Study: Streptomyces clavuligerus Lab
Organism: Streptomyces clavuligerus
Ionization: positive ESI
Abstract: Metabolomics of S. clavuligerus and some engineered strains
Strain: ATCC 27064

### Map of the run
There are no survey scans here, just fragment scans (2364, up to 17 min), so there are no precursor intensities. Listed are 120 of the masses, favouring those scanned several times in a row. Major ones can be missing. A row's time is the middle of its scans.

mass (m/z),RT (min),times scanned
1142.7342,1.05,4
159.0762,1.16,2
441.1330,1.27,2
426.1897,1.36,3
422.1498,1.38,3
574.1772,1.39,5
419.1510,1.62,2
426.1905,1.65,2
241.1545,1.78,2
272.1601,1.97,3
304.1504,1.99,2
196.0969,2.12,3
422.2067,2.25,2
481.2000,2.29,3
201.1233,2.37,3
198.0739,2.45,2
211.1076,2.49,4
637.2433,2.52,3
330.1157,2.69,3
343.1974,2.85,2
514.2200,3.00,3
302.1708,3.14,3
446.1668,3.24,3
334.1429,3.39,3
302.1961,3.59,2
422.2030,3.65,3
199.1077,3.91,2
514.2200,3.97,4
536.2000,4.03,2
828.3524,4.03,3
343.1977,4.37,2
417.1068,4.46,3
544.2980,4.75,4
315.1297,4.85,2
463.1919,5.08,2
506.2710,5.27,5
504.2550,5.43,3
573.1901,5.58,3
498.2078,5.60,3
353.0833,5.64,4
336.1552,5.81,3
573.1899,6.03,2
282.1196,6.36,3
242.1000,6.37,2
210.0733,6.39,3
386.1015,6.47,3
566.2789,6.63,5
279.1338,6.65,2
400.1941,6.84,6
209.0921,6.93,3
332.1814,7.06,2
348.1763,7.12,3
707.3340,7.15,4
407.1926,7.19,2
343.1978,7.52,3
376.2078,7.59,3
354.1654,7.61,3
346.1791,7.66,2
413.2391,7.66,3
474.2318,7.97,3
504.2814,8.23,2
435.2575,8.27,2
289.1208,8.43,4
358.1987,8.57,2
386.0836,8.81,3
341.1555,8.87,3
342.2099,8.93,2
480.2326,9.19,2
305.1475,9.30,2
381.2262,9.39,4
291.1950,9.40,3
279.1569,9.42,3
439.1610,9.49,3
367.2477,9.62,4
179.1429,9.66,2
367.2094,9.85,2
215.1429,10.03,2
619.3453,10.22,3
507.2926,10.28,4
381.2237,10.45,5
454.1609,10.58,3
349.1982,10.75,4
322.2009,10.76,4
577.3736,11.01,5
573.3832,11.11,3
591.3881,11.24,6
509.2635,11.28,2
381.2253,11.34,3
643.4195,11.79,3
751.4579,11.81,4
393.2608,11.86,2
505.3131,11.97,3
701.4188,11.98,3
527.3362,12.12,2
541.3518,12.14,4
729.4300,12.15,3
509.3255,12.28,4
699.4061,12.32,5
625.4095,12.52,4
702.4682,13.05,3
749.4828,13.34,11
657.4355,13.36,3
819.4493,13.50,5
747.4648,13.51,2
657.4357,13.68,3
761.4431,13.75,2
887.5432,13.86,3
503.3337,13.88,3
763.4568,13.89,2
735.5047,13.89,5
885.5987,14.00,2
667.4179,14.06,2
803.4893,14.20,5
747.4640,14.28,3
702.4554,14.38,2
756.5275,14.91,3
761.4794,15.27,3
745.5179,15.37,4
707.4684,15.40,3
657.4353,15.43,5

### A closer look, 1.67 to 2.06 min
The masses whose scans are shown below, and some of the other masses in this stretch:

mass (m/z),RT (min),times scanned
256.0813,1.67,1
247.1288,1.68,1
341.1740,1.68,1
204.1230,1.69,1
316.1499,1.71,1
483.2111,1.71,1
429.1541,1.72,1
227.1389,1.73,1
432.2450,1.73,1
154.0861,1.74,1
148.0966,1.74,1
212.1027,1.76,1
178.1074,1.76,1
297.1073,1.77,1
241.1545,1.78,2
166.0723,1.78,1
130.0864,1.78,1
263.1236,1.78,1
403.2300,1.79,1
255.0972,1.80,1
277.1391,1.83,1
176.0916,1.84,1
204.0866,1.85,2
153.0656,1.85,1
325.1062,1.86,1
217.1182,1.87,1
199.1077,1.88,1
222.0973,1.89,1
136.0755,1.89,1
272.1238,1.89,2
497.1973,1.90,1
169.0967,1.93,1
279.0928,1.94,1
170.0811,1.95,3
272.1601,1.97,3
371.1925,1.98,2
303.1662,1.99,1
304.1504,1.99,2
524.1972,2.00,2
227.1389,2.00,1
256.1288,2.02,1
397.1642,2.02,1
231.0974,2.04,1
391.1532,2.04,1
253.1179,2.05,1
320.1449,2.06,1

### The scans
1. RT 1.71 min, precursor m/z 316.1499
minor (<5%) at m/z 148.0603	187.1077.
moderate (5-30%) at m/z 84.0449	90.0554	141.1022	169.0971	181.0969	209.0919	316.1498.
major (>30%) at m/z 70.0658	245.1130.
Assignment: [M+H]+ of C13H21N3O6; a weak lead is Ala-Pro-Glu, CC(N)C(=O)N1CCCC1C(=O)NC(CCC(=O)O)C(=O)O or something close to it. Estimated probability 0.67. Class: Polypeptides.
Annotated peaks: m/z 70.0658 C4H8N+ | m/z 84.0449 C4H6NO+ | m/z 90.0554 C3H8NO2+ | m/z 141.1022 C7H13N2O+ | m/z 148.0603 C5H10NO4+ | m/z 169.0971 C8H13N2O2+ | m/z 181.0969 C9H13N2O2+ | m/z 209.0919 C10H13N2O3+ | m/z 245.1130 C10H17N2O5+ (loss of C3H5NO) | m/z 316.1498 C13H22N3O6+ precursor

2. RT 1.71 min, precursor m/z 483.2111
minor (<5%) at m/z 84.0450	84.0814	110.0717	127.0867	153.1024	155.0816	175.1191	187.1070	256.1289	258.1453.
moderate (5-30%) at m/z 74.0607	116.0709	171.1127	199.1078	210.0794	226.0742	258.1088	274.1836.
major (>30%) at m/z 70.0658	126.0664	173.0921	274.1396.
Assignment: Fragments with one fitting formula: 173.0921 C7H13N2O3+, 171.1127 C8H15N2O2+, 126.0664 C5H8N3O+, 116.0709 C5H10NO2+. Formula: undetermined. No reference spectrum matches.

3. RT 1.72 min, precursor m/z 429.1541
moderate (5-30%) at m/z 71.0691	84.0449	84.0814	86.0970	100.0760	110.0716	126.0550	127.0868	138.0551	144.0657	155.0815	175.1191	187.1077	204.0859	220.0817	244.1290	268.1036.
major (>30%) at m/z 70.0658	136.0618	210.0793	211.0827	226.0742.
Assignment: Losses from the precursor: C8H13NO5 to 226.0742. Fragments with one fitting formula: 155.0815 C7H11N2O2+, 144.0657 C6H10NO3+, 138.0551 C7H8NO2+, 136.0618 C5H6N5+, 127.0868 C6H11N2O+, 126.0550 C6H8NO2+, 110.0716 C5H8N3+, 100.0760 C5H10NO+, 86.0970 C5H12N+, 84.0814 C5H10N+, 84.0449 C4H6NO+. Often a marker: 136.0618 (protonated adenine), 110.0716 (histidine immonium), 86.0970 (leucine or isoleucine immonium); isomers are possible. Formula: undetermined. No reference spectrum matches.

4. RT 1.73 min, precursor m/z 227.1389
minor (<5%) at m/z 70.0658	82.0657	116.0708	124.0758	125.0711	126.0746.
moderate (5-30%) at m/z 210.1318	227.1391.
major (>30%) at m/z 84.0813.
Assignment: Ion C11H19N2O3+, likely [M+H]+ of C11H18N2O3; structure open. Estimated probability 0.94.
Annotated peaks: m/z 70.0658 C4H8N+ | m/z 82.0657 C5H8N+ | m/z 84.0813 C5H10N+ | m/z 227.1391 C11H19N2O3+ precursor
Chance of each structure for C11H18N2O3 [M+H]+: 0.45 1-(piperidine-2-carbonyl)pyrrolidine-2-carboxylic acid, O=C(O)C1CCCN1C(=O)C1CCCCN1 | 0.04 CC1CCNC1C(=O)N1CCCC1C(=O)O | 0.51 other

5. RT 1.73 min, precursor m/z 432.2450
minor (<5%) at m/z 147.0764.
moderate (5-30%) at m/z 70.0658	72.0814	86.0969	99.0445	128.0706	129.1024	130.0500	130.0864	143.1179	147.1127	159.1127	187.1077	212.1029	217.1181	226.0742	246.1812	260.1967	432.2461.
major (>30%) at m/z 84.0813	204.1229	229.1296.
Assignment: Ion formula probably C18H34N5O7+. The call may need more than this one scan. Estimated probability 0.62.
Annotated peaks: m/z 70.0658 C4H8N+ | m/z 72.0814 C4H10N+ | m/z 84.0813 C5H10N+ | m/z 86.0969 C5H12N+ | m/z 99.0445 C5H7O2+ | m/z 128.0706 C6H10NO2+ | m/z 129.1024 C6H13N2O+ | m/z 130.0500 C5H8NO3+ | m/z 130.0864 C6H12NO2+ | m/z 143.1179 C7H15N2O+ | m/z 147.0764 C5H11N2O3+ | m/z 147.1127 C6H15N2O2+ | m/z 159.1127 C7H15N2O2+ | m/z 187.1077 C8H15N2O3+ | m/z 204.1229 C9H18NO4+ | m/z 212.1029 C9H14N3O3+ | m/z 217.1181 C9H17N2O4+ | m/z 229.1296 C9H17N4O3+ | m/z 246.1812 C11H24N3O3+ | m/z 260.1967 C12H26N3O3+ | m/z 432.2461 C18H34N5O7+ precursor

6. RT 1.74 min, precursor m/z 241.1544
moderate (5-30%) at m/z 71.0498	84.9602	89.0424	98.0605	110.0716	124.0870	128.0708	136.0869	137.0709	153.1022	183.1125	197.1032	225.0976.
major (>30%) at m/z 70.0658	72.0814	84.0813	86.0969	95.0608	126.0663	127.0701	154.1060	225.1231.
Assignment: Ion formula probably C12H21N2O3+. This scan alone may not settle the call. Estimated probability 0.75.
Annotated peaks: m/z 70.0658 C4H8N+ | m/z 71.0498 C4H7O+ | m/z 72.0814 C4H10N+ | m/z 84.0813 C5H10N+ | m/z 86.0969 C5H12N+ | m/z 95.0608 C5H7N2+ | m/z 98.0605 C5H8NO+ | m/z 137.0709 C7H9N2O+ | m/z 153.1022 C8H13N2O+ (loss of C4H8O2) | m/z 183.1125 C9H15N2O2+ (loss of C3H6O) | m/z 225.1231 C11H17N2O3+ (loss of CH4)

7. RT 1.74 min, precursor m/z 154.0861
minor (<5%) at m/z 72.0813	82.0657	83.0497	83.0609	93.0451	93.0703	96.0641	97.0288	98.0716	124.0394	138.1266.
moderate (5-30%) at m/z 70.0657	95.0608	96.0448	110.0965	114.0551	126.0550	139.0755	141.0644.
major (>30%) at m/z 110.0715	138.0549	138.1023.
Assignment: Ion C8H12NO2+, likely [M+H]+ of C8H11NO2; structure open. Estimated probability 0.85.
Annotated peaks: m/z 70.0657 C4H8N+ (loss of C4H4O2) | m/z 96.0448 C5H6NO+ (loss of C3H6O) | m/z 97.0288 C5H5O2+ (loss of C3H7N) | m/z 110.0965 C7H12N+ (loss of CO2) | m/z 114.0551 C5H8NO2+ (loss of C3H4) | m/z 124.0394 C6H6NO2+ (loss of C2H6) | m/z 126.0550 C6H8NO2+ (loss of C2H4) | m/z 138.0549 C7H8NO2+ (loss of CH4)
Chance of each structure: 0.08 2,5-Dimethyl-1,4-benzoquinone, CC1=CC(=O)C(C)=CC1=O as [M+NH4]+ | 0.05 3,4-dimethoxyaniline, COc1ccc(N)cc1OC as [M+H]+ | 0.04 2,4-dimethoxyaniline, COc1ccc(N)c(OC)c1 as [M+H]+ | 0.83 other

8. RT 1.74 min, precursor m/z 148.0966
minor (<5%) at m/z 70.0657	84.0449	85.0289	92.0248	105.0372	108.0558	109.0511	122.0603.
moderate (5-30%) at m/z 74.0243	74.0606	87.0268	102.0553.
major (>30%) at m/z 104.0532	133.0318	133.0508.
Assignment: Composition C6H14NO3+; not identified further. Much of the strong signal is not assigned to this ion.

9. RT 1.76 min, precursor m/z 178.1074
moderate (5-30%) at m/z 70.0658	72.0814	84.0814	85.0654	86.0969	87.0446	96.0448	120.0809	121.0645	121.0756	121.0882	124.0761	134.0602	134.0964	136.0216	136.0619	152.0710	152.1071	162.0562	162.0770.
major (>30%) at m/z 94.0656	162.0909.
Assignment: Ion formula probably C7H16NO4+. Much of the strong signal is not assigned to this ion.

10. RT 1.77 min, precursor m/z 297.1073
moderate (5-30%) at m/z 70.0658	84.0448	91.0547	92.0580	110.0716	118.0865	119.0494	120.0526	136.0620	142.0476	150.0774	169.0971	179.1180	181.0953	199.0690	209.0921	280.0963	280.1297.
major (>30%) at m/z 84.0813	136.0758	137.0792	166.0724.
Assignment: Ion C13H17N2O6+, likely [M+H]+ of C13H16N2O6; structure open.

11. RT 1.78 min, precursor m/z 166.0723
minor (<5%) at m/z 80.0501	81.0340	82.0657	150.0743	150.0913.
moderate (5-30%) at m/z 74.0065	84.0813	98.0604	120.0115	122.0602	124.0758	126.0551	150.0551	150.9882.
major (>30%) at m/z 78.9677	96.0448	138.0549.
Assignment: Fragments with one fitting formula: 138.0549 C7H8NO2+, 126.0551 C6H8NO2+, 124.0758 C7H10NO+, 122.0602 C7H8NO+, 98.0604 C5H8NO+, 96.0448 C5H6NO+. Formula: undetermined. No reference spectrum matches.

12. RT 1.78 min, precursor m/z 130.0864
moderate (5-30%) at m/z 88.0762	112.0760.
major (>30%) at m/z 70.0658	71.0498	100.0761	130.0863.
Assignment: Composition C6H12NO2+; not identified further. Estimated probability 1.00.
Annotated peaks: m/z 70.0658 C4H8N+ (loss of C2H4O2) | m/z 71.0498 C4H7O+ (loss of C2H5NO) | m/z 88.0762 C4H10NO+ (loss of C2H2O) | m/z 100.0761 C5H10NO+ (loss of CH2O) | m/z 112.0760 C6H10NO+ (loss of H2O) | m/z 130.0863 C6H12NO2+ precursor
Chance of each structure for C6H11NO2 [M+H]+: 0.24 4-Acetamidobutanal, CC(=O)NCCCC=O | 0.76 other

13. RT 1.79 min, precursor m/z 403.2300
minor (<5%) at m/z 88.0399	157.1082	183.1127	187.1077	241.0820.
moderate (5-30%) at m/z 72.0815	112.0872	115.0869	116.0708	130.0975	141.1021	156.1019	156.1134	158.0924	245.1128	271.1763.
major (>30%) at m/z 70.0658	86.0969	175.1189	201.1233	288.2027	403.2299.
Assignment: [M+H]+ of C16H30N6O6; a weak lead is aspartylleucylarginine, CC(C)CC(NC(=O)C(N)CC(=O)O)C(=O)NC(CCCN=C(N)N)C(=O)O or something close to it. Estimated probability 0.52. Class: Polypeptides.
Annotated peaks: m/z 70.0658 C4H8N+ | m/z 72.0815 C4H10N+ | m/z 86.0969 C5H12N+ | m/z 88.0399 C3H6NO2+ | m/z 112.0872 C5H10N3+ | m/z 115.0869 C5H11N2O+ | m/z 116.0708 C5H10NO2+ | m/z 130.0975 C5H12N3O+ | m/z 141.1021 C7H13N2O+ | m/z 156.1019 C8H14NO2+ | m/z 156.1134 C7H14N3O+ | m/z 158.0924 C6H12N3O2+ | m/z 175.1189 C6H15N4O2+ | m/z 183.1127 C9H15N2O2+ | m/z 201.1233 C9H17N2O3+ | m/z 245.1128 C10H17N2O5+ | m/z 271.1763 C12H23N4O3+ | m/z 288.2027 C12H26N5O3+ | m/z 403.2299 C16H31N6O6+ precursor
Chance of each structure for C16H30N6O6 [M+H]+: 0.29 aspartylleucylarginine, CC(C)CC(NC(=O)C(N)CC(=O)O)C(=O)NC(CCCN=C(N)N)C(=O)O | 0.10 Asp-Ile-Arg, CCC(C)C(NC(=O)C(N)CC(=O)O)C(=O)NC(CCCN=C(N)N)C(=O)O | 0.61 other

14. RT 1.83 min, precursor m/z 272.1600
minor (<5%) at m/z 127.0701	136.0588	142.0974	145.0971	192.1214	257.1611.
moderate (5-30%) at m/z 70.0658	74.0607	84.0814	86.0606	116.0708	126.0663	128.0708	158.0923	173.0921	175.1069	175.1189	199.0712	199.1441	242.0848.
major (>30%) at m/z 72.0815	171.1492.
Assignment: Ion formula probably C12H22N3O4+. The call may need more than this one scan. Estimated probability 0.70.
Annotated peaks: m/z 70.0658 C4H8N+ | m/z 72.0815 C4H10N+ | m/z 74.0607 C3H8NO+ | m/z 84.0814 C5H10N+ | m/z 86.0606 C4H8NO+ | m/z 116.0708 C5H10NO2+ | m/z 126.0663 C5H8N3O+ | m/z 128.0708 C6H10NO2+ | m/z 142.0974 C6H12N3O+ | m/z 145.0971 C6H13N2O2+ | m/z 158.0923 C6H12N3O2+ | m/z 171.1492 C9H19N2O+ | m/z 173.0921 C7H13N2O3+ (loss of C5H9NO) | m/z 199.0712 C8H11N2O4+ (loss of C4H11N) | m/z 199.1441 C10H19N2O2+ (loss of C2H3NO2)

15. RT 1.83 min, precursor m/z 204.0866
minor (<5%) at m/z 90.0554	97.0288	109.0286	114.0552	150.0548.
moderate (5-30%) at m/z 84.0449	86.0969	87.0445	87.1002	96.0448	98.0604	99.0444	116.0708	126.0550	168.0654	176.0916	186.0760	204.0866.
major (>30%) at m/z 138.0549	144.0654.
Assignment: Composition C8H14NO5+; not identified further. Estimated probability 1.00.
Annotated peaks: m/z 84.0449 C4H6NO+ | m/z 86.0969 C5H12N+ | m/z 87.0445 C4H7O2+ | m/z 90.0554 C3H8NO2+ | m/z 96.0448 C5H6NO+ | m/z 98.0604 C5H8NO+ | m/z 99.0444 C5H7O2+ | m/z 116.0708 C5H10NO2+ (loss of C3H4O3) | m/z 126.0550 C6H8NO2+ (loss of C2H6O3) | m/z 138.0549 C7H8NO2+ | m/z 144.0654 C6H10NO3+ (loss of C2H4O2) | m/z 168.0654 C8H10NO3+ (loss of 2 H2O) | m/z 176.0916 C7H14NO4+ (loss of CO) | m/z 186.0760 C8H12NO4+ (loss of H2O) | m/z 204.0866 C8H14NO5+ precursor

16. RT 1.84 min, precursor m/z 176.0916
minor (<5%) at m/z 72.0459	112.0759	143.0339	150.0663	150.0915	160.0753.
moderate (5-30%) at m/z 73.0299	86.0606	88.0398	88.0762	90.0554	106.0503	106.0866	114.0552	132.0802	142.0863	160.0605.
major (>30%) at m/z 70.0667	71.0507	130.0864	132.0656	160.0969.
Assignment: Ion C7H14NO4+, likely [M+H]+ of C7H13NO4; structure open.

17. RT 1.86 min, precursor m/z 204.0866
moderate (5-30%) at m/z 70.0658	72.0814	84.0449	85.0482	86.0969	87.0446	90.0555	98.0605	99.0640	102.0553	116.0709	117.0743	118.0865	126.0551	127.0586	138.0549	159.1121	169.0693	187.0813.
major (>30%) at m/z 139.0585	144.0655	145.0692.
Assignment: Ion C8H14NO5+, likely [M+H]+ of C8H13NO5; structure open. Much of the strong signal is not assigned to this ion.

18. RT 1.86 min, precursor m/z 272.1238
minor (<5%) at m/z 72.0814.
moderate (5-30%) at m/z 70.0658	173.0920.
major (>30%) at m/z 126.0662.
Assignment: Ion C11H18N3O5+, likely [M+H]+ of C11H17N3O5; structure open. Estimated probability 0.99.
Annotated peaks: m/z 70.0658 C4H8N+ | m/z 72.0814 C4H10N+ | m/z 126.0662 C5H8N3O+ | m/z 173.0920 C7H13N2O3+ (loss of C4H5NO2)

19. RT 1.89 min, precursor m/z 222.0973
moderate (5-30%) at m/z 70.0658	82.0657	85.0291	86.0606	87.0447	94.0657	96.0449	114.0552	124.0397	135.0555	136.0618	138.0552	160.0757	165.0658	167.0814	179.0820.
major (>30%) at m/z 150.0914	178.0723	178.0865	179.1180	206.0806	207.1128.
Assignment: Composition C8H16NO6+; not identified further. Another ion of the same compound would help confirm this. Much of the strong signal is not assigned to this ion.

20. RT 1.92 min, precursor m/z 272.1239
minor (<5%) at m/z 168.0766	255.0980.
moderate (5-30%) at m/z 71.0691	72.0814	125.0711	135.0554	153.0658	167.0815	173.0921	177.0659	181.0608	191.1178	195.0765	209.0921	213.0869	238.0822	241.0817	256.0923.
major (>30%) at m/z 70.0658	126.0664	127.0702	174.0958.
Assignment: Ion C11H18N3O5+, likely [M+H]+ of C11H17N3O5; structure open. This scan alone may not settle the call. Estimated probability 0.92.
Annotated peaks: m/z 70.0658 C4H8N+ | m/z 72.0814 C4H10N+ | m/z 125.0711 C6H9N2O+ | m/z 126.0664 C5H8N3O+ | m/z 135.0554 C7H7N2O+ | m/z 153.0658 C7H9N2O2+ | m/z 167.0815 C8H11N2O2+ | m/z 168.0766 C7H10N3O2+ | m/z 173.0921 C7H13N2O3+ (loss of C4H5NO2) | m/z 177.0659 C9H9N2O2+ | m/z 181.0608 C8H9N2O3+ (loss of C3H9NO2) | m/z 195.0765 C9H11N2O3+ (loss of C2H7NO2) | m/z 209.0921 C10H13N2O3+ (loss of CH5NO2) | m/z 213.0869 C9H13N2O4+ (loss of C2H5NO) | m/z 238.0822 C10H12N3O4+ | m/z 241.0817 C10H13N2O5+ (loss of CH5N) | m/z 255.0980 C11H15N2O5+ (loss of NH3) | m/z 256.0923 C10H14N3O5+ (loss of CH4)

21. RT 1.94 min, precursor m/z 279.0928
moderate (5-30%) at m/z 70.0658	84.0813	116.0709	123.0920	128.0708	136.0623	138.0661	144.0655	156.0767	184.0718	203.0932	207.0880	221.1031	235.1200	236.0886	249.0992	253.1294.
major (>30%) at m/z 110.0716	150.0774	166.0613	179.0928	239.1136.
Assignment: Fragments with one fitting formula: 138.0661 C6H8N3O+, 123.0920 C7H11N2+, 110.0716 C5H8N3+, 84.0813 C5H10N+. Often a marker: 110.0716 (histidine immonium); isomers are possible. Formula: undetermined. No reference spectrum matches.

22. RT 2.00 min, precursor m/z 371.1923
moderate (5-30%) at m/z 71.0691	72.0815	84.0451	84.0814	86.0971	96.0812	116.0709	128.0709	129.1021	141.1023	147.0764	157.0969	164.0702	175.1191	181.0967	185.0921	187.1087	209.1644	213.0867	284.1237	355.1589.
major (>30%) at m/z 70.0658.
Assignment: Ion C16H27N4O6+, likely [M+H]+ of C16H26N4O6; structure open. Estimated probability 0.76.
Annotated peaks: m/z 70.0658 C4H8N+ | m/z 72.0815 C4H10N+ | m/z 84.0451 C4H6NO+ | m/z 84.0814 C5H10N+ | m/z 86.0971 C5H12N+ | m/z 96.0812 C6H10N+ | m/z 116.0709 C5H10NO2+ | m/z 128.0709 C6H10NO2+ | m/z 129.1021 C6H13N2O+ | m/z 141.1023 C7H13N2O+ | m/z 147.0764 C5H11N2O3+ | m/z 157.0969 C7H13N2O2+ | m/z 164.0702 C9H10NO2+ | m/z 175.1191 C6H15N4O2+ | m/z 181.0967 C9H13N2O2+ | m/z 185.0921 C8H13N2O3+ | m/z 187.1087 C8H15N2O3+ | m/z 209.1644 C12H21N2O+ | m/z 213.0867 C9H13N2O4+ | m/z 284.1237 C12H18N3O5+ (loss of C4H9NO)

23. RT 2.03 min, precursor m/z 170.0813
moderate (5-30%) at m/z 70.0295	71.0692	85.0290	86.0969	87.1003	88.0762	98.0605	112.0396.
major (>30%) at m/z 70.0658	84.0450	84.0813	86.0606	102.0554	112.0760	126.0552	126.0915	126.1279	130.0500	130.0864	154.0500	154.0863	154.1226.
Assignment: Composition C8H12NO3+; not identified further. Estimated probability 0.97.
Annotated peaks: m/z 70.0295 C3H4NO+ | m/z 70.0658 C4H8N+ | m/z 84.0450 C4H6NO+ (loss of C4H6O2) | m/z 84.0813 C5H10N+ (loss of C3H2O3) | m/z 85.0290 C4H5O2+ (loss of C4H7NO) | m/z 86.0606 C4H8NO+ (loss of C4H4O2) | m/z 86.0969 C5H12N+ (loss of C3O3) | m/z 88.0762 C4H10NO+ (loss of C4H2O2) | m/z 98.0605 C5H8NO+ (loss of C3H4O2) | m/z 102.0554 C4H8NO2+ (loss of C4H4O) | m/z 112.0396 C5H6NO2+ (loss of C3H6O) | m/z 112.0760 C6H10NO+ (loss of C2H2O2) | m/z 126.0552 C6H8NO2+ (loss of C2H4O) | m/z 126.0915 C7H12NO+ (loss of CO2) | m/z 130.0500 C5H8NO3+ (loss of C3H4) | m/z 154.0500 C7H8NO3+ (loss of CH4)

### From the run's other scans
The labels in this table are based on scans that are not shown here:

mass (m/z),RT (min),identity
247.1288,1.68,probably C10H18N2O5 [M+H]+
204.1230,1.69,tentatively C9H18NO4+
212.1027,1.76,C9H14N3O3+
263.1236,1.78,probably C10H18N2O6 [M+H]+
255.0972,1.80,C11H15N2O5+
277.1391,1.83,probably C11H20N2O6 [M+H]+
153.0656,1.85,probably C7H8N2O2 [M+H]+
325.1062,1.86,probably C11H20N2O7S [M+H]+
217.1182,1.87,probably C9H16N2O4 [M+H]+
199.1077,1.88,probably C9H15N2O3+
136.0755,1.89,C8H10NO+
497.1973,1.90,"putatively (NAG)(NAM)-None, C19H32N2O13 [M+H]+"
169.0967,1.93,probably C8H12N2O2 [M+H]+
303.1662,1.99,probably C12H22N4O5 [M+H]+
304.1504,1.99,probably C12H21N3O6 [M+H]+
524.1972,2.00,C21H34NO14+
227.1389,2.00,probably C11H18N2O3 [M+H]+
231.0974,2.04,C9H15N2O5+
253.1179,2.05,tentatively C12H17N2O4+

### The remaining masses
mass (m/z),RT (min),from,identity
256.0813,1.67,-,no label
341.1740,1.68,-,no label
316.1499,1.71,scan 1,"tentatively Ala-Pro-Glu or an isomer, C13H21N3O6 [M+H]+"
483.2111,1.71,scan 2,no label
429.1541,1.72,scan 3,no label
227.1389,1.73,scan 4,probably C11H18N2O3 [M+H]+
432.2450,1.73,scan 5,tentatively C18H34N5O7+
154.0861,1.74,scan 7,probably C8H11NO2 [M+H]+
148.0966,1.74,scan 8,probably C6H14NO3+ (the spectrum may be mixed)
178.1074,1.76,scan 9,tentatively C7H16NO4+ (the spectrum may be mixed)
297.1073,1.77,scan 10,probably C13H16N2O6 [M+H]+
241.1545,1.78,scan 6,tentatively C12H21N2O3+
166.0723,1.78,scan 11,no label
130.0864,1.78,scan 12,C6H12NO2+
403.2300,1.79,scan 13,"tentatively aspartylleucylarginine or an isomer, C16H30N6O6 [M+H]+"
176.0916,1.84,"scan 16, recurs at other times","probably C7H13NO4 [M+H]+ (perhaps background, or a peak's tail)"
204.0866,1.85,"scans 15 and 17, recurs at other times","probably C8H13NO5 [M+H]+ (the spectrum may be mixed) (perhaps background, or a peak's tail)"
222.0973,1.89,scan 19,probably C8H16NO6+ (the spectrum may be mixed)
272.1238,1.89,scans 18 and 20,probably C11H17N3O5 [M+H]+
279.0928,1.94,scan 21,no label
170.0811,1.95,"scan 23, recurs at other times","C8H12NO3+ (perhaps background, or a peak's tail)"
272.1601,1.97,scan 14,tentatively C12H22N3O4+
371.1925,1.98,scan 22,probably C16H26N4O6 [M+H]+
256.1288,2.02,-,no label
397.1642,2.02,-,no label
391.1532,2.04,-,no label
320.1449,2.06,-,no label